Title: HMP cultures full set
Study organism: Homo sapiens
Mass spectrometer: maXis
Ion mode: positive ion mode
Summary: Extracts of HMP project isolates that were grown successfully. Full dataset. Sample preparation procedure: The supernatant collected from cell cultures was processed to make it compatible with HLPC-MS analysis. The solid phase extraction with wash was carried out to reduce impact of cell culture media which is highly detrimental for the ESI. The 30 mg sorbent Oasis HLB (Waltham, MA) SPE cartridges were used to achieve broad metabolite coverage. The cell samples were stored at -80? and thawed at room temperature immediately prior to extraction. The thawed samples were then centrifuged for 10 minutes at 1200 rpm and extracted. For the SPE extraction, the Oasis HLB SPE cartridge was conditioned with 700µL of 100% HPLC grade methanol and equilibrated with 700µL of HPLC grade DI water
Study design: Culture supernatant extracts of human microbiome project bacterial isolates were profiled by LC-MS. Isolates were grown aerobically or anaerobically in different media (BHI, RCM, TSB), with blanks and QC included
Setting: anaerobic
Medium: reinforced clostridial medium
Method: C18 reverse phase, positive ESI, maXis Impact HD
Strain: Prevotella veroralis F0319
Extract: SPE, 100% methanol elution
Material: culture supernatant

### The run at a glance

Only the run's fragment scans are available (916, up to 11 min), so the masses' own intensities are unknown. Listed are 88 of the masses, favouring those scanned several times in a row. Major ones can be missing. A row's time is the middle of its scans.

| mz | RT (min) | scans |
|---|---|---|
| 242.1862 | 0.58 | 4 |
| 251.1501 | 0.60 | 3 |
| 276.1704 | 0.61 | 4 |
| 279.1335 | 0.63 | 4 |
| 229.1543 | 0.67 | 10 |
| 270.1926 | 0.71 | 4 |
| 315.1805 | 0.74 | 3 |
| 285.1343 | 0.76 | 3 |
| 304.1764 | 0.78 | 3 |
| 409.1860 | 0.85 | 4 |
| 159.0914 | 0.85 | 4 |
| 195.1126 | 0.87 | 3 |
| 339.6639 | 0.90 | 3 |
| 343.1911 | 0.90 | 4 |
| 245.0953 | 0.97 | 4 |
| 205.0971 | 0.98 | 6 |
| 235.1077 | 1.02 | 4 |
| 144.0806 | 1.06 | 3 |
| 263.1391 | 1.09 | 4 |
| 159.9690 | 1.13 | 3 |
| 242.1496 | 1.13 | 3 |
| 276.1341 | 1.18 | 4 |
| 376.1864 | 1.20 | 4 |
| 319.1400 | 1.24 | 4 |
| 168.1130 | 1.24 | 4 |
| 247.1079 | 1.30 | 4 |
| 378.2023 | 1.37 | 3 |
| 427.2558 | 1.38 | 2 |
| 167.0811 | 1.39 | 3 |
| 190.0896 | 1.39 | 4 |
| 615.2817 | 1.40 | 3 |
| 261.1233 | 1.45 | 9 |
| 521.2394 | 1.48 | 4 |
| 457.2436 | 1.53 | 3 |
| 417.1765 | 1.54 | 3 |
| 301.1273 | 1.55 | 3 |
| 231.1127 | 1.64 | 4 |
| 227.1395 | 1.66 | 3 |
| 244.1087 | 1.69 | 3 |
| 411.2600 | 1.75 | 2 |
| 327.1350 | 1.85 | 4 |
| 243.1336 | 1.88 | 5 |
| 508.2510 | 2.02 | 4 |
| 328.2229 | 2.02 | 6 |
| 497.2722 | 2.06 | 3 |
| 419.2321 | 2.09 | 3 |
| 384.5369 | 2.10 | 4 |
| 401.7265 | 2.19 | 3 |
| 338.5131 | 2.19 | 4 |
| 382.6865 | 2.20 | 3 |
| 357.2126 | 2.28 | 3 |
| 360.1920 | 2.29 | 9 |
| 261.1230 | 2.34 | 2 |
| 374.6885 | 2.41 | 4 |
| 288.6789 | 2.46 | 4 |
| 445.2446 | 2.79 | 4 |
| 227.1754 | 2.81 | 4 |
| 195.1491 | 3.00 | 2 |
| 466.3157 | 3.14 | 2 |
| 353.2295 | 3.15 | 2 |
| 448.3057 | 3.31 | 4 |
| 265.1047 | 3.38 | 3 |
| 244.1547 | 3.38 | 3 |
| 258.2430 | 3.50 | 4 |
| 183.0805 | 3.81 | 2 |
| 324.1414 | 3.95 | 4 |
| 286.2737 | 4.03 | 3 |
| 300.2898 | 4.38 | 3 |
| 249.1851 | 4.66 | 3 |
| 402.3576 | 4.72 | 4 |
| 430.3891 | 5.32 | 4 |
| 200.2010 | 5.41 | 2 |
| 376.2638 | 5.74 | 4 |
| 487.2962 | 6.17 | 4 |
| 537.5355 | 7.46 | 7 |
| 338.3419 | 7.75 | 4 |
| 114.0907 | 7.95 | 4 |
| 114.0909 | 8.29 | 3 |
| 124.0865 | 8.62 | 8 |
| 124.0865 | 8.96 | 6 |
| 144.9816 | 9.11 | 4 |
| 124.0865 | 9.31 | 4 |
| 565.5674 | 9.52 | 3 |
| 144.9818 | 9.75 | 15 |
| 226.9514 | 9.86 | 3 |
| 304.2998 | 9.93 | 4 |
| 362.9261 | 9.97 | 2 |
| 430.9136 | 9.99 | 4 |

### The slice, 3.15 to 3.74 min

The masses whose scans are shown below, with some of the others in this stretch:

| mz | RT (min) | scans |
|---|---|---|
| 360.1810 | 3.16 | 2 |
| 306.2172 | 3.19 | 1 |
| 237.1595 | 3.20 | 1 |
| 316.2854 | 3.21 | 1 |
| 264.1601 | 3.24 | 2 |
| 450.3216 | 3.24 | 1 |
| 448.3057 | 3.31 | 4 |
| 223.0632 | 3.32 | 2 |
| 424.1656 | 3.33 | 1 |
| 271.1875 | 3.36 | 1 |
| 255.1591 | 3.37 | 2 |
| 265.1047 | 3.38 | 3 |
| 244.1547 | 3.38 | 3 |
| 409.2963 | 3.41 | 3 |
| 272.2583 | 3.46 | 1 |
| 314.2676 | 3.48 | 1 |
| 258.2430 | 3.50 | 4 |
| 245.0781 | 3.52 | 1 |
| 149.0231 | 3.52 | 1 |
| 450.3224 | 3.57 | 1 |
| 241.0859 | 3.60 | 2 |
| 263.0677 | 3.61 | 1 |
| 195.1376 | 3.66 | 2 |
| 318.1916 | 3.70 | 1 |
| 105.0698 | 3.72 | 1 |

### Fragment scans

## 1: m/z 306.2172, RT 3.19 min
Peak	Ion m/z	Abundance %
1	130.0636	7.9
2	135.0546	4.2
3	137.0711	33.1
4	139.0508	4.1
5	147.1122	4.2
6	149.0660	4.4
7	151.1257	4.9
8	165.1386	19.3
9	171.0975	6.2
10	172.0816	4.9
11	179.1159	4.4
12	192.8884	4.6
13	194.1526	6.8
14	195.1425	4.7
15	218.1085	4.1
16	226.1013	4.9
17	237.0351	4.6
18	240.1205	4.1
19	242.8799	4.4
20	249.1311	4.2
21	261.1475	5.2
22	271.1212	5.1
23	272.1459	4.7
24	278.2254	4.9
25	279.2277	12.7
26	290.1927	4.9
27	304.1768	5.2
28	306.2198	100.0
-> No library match. No formula scored well. Low-mass fragments fit 165.1386 C10H17N2+.

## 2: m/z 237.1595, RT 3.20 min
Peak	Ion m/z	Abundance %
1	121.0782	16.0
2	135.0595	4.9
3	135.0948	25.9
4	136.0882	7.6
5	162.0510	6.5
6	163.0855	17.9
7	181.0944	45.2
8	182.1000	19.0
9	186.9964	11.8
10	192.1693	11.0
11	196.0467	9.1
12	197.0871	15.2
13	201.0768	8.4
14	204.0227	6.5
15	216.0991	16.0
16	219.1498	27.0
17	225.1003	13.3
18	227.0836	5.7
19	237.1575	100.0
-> Ion formula probably C13H21N2O2+. Much of the strong signal is not assigned to this ion.

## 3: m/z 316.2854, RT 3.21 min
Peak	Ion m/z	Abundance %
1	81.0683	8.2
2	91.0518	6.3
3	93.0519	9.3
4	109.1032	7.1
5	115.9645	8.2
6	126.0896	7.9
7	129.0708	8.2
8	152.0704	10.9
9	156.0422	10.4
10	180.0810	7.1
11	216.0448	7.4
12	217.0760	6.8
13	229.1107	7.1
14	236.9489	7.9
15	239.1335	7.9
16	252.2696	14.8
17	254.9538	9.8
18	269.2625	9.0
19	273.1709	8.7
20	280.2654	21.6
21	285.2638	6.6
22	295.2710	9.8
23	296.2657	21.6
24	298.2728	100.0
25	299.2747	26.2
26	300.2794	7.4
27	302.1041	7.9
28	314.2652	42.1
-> Composition C18H38NO3+; not identified further. A better scan would help confirm this.

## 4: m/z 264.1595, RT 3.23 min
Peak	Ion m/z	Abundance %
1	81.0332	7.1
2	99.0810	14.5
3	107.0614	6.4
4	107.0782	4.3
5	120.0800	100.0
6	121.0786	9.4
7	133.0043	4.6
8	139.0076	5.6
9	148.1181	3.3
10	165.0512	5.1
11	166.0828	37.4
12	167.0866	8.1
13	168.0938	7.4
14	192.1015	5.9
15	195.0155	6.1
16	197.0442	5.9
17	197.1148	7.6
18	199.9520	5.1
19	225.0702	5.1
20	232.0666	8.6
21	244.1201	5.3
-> Ion C15H22NO3+, likely [M+H]+ of C15H21NO3; structure open. Class: Carboxylic acids and derivatives. A better scan would help confirm this.
Annotated peaks: m/z 192.1015 C11H14NO2+ (C4H8O lost) | m/z 120.0800 C8H10N+ (C7H12O3 lost) | m/z 99.0810 C6H11O+ (C9H11NO2 lost) | m/z 81.0332 C5H5O+ (C10H17NO2 lost)
Ranked candidates for C15H21NO3 [M+H]+: 19% Phe-C6:0, CCCCCC(=O)NC(Cc1ccccc1)C(=O)O | 12% 2-(4-methylpentanoylamino)-3-phenylpropanoic acid, CC(C)CCC(=O)NC(Cc1ccccc1)C(=O)O | 69% not listed

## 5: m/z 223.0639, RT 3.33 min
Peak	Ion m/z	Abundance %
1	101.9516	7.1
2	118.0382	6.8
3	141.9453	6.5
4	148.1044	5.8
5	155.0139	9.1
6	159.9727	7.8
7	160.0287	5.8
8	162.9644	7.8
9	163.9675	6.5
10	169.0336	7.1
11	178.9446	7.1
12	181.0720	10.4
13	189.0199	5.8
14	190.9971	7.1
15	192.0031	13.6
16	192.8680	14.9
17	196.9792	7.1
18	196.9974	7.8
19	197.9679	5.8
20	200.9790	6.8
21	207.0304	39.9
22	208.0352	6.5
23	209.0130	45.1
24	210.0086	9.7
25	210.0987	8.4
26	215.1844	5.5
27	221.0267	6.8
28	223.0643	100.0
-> Reads as siloxane background ion. A better scan would help confirm this.

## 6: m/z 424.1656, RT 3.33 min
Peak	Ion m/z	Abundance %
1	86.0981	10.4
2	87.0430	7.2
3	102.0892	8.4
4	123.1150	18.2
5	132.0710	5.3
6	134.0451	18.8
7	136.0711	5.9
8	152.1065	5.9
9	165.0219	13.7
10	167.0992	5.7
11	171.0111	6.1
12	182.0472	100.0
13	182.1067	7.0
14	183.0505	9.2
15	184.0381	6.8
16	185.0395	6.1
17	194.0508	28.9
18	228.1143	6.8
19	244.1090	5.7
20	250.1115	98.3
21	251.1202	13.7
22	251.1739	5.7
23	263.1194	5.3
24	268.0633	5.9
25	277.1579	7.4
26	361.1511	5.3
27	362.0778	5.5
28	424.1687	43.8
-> Ion formula probably C18H26N5O5S+.
Annotated peaks: m/z 424.1687 precursor | m/z 268.0633 C12H14NO4S+ (C6H12N4O lost) | m/z 263.1194 C14H19N2OS+ (C4H7N3O4 lost) | m/z 251.1739 C14H23N2O2+ (C4H3N3O3S lost) | m/z 251.1202 C13H19N2OS+ (C5H7N3O4 lost) | m/z 182.0472 C5H12NO4S+ | m/z 171.0111 C7H7O3S+ | m/z 152.1065 C9H14NO+ | m/z 136.0711 C3H10N3O3+ | m/z 87.0430 C4H7O2+

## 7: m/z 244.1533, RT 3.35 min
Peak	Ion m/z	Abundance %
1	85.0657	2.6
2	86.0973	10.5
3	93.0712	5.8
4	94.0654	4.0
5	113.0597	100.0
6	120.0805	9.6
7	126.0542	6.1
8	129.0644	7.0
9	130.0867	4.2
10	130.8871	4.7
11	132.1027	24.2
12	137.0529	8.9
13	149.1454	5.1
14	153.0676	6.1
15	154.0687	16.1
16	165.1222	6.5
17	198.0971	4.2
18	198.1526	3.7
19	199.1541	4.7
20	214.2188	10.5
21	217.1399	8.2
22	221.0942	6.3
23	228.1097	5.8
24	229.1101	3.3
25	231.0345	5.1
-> Ion formula probably C12H22NO4+. Class: Carboxylic acids and derivatives.
Annotated peaks: m/z 132.1027 C6H14NO2+ (C6H8O2 lost) | m/z 130.0867 C6H12NO2+ (C6H10O2 lost) | m/z 126.0542 C6H8NO2+ (C6H14O2 lost) | m/z 120.0805 C8H10N+ | m/z 113.0597 C6H9O2+ (C6H13NO2 lost) | m/z 86.0973 C5H12N+ (C7H10O4 lost)

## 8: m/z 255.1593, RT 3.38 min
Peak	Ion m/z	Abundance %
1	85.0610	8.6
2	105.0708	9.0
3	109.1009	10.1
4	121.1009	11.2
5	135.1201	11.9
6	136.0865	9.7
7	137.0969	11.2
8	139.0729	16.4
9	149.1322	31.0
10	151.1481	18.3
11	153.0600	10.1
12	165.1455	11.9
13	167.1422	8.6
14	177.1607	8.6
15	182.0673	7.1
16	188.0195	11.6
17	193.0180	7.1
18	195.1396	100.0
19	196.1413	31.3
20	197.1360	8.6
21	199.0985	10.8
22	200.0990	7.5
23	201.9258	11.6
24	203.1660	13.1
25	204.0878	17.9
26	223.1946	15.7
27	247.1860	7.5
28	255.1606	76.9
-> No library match. No formula scored well. Neutral losses: C6H10O4 to 109.1009. Low-mass fragments fit 151.1481 C11H19+, 149.1322 C11H17+, 137.0969 C9H13O+, 121.1009 C9H13+, 109.1009 C8H13+, 105.0708 C8H9+.

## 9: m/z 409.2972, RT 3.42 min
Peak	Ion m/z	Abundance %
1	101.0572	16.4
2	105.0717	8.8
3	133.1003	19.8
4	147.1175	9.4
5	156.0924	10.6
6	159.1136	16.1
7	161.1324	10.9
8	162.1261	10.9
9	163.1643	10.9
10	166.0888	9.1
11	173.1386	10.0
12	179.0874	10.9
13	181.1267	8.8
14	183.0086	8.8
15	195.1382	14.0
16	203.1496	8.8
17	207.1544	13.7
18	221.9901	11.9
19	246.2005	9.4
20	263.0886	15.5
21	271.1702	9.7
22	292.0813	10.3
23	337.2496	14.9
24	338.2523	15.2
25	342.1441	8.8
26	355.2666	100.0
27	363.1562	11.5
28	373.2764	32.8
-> Ion formula probably C24H41O5+.

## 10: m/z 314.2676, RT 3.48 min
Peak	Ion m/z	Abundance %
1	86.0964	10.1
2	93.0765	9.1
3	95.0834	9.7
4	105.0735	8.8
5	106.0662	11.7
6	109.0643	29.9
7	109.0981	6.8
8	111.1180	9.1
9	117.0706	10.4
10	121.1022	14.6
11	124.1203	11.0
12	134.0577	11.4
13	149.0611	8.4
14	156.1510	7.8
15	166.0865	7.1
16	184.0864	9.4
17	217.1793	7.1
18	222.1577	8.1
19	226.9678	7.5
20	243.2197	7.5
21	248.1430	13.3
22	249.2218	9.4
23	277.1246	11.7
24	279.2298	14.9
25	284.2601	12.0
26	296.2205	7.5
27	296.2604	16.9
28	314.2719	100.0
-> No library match. No formula scored well. Neutral losses: H2O + NH3 to 279.2298. Low-mass fragments fit 86.0964 C5H12N+. Often a marker: 86.0964 (leucine or isoleucine immonium); isomers are possible.

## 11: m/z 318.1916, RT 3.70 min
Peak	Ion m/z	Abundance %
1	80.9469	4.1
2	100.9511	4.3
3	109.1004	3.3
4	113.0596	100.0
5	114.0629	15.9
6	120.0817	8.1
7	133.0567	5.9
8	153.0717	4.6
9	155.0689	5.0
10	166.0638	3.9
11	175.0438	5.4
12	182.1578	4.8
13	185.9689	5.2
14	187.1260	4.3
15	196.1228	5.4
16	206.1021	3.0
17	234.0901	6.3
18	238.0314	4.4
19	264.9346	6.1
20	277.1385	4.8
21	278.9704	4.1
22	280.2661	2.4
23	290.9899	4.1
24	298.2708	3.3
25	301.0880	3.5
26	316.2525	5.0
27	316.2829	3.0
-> Ion formula probably C15H28NO6+.
Annotated peaks: m/z 155.0689 C8H11O3+ (C7H17NO3 lost) | m/z 120.0817 C8H10N+ | m/z 113.0596 C6H9O2+

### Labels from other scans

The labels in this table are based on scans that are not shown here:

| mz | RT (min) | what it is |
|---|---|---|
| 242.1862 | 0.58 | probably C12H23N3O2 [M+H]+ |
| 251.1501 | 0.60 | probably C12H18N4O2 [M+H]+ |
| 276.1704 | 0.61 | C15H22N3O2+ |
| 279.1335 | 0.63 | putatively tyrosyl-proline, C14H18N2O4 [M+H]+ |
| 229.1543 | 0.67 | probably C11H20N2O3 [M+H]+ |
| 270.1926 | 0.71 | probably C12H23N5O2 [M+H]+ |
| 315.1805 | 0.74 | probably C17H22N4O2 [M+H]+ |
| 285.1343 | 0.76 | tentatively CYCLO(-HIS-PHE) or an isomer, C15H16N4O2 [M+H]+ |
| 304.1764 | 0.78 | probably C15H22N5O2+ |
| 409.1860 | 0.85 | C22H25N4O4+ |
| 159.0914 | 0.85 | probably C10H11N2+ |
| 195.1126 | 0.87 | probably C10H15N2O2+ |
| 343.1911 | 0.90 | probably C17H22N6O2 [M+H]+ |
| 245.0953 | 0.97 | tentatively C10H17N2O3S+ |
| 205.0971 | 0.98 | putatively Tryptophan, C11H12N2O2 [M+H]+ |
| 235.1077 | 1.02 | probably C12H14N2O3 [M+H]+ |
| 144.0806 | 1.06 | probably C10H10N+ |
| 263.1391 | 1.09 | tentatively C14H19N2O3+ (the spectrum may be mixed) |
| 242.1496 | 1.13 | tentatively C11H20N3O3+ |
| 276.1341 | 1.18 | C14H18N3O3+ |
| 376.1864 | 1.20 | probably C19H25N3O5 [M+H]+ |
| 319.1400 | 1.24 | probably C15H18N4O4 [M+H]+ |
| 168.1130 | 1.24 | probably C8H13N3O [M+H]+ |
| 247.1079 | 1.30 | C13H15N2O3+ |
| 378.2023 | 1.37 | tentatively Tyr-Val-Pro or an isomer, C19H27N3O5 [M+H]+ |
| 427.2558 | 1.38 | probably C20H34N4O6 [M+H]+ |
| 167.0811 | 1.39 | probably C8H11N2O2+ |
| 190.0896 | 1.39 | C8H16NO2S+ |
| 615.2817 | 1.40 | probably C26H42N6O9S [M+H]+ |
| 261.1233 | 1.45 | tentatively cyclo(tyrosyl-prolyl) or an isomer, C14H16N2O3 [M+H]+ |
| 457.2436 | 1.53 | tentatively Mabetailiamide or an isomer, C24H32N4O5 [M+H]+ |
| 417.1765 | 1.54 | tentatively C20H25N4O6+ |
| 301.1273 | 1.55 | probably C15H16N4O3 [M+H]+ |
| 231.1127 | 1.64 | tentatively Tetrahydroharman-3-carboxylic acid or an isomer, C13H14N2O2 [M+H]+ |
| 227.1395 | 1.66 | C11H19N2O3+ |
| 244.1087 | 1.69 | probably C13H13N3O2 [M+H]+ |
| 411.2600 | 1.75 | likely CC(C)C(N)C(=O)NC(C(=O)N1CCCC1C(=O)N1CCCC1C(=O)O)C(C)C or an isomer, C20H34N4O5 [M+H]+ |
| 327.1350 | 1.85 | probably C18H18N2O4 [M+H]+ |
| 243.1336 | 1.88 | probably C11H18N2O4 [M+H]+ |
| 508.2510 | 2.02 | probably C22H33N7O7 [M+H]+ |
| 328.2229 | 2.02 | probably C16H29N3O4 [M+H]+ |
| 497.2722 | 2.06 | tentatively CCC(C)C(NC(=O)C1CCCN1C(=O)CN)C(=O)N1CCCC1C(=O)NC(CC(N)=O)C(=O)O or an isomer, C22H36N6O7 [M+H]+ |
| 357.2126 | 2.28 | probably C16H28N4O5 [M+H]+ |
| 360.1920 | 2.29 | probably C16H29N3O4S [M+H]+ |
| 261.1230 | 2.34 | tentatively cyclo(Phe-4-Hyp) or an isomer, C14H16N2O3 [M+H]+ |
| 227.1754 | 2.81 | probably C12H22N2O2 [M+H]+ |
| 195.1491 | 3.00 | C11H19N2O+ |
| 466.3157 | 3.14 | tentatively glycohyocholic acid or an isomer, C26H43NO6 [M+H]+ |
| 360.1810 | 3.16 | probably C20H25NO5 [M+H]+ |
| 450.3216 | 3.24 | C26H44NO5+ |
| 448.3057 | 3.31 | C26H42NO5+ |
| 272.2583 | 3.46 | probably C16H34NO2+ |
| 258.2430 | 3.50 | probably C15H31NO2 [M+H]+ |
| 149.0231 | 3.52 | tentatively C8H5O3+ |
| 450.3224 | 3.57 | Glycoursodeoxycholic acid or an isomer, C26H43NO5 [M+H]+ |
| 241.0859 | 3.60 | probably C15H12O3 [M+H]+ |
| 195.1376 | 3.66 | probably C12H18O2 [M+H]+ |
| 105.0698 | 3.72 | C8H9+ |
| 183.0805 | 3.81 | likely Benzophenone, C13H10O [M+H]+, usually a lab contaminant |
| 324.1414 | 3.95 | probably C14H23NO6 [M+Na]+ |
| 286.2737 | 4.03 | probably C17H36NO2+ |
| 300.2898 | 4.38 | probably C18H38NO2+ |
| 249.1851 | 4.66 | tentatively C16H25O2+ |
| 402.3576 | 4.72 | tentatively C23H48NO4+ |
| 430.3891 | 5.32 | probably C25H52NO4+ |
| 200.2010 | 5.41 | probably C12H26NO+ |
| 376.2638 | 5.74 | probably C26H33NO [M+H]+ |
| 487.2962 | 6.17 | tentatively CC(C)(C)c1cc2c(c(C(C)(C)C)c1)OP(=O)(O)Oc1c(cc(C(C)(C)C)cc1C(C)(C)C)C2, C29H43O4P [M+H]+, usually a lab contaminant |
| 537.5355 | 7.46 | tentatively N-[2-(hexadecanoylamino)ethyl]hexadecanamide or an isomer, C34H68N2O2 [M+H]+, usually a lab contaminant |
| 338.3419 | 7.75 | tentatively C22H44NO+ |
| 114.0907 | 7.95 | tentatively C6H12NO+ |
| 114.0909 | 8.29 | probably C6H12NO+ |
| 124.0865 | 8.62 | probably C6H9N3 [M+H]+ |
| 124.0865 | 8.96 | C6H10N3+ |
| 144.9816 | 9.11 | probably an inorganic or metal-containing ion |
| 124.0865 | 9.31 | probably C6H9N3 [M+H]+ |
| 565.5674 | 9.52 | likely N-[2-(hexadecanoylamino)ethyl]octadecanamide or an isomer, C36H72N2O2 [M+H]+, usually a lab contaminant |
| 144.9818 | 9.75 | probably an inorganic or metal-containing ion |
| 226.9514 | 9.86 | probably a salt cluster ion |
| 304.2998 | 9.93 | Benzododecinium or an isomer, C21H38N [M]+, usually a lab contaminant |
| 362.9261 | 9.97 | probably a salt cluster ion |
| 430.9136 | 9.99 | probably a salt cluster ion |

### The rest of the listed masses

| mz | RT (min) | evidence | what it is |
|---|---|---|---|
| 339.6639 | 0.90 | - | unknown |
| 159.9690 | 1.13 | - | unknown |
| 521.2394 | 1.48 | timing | probably [2M+H]+ of the molecule that gives 261.1233 (tentatively cyclo(tyrosyl-prolyl) or an isomer) |
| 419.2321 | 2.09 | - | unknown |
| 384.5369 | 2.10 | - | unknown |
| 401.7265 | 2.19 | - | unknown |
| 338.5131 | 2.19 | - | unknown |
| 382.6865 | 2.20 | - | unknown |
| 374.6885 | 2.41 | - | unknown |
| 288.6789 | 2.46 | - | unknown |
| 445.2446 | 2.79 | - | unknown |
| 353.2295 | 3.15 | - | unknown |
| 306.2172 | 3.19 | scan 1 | unknown |
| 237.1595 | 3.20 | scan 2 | tentatively C13H21N2O2+ (the spectrum may be mixed) |
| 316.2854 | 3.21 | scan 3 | probably C18H38NO3+ |
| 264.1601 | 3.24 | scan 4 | probably C15H21NO3 [M+H]+ |
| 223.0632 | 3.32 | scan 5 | probably a siloxane background ion |
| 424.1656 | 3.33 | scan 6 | tentatively C18H26N5O5S+ |
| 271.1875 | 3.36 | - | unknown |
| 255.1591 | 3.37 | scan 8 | unknown |
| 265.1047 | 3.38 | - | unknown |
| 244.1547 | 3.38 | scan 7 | tentatively C12H22NO4+ |
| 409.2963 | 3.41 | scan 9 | tentatively C24H41O5+ |
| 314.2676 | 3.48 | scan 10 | unknown |
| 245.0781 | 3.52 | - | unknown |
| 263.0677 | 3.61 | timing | probably [M+Na]+ of the molecule that gives 241.0859 (C15H12O3) |
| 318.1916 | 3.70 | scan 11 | tentatively C15H28NO6+ |

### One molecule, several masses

- At 1.45 min, 2 masses probably come from one molecule, tentatively cyclo(tyrosyl-prolyl) or an isomer (C14H16N2O3): 261.1233 [M+H]+ and 521.2394 [2M+H]+.
- At 3.60 min, 2 masses probably come from one molecule, C15H12O3: 241.0859 [M+H]+ and 263.0677 [M+Na]+.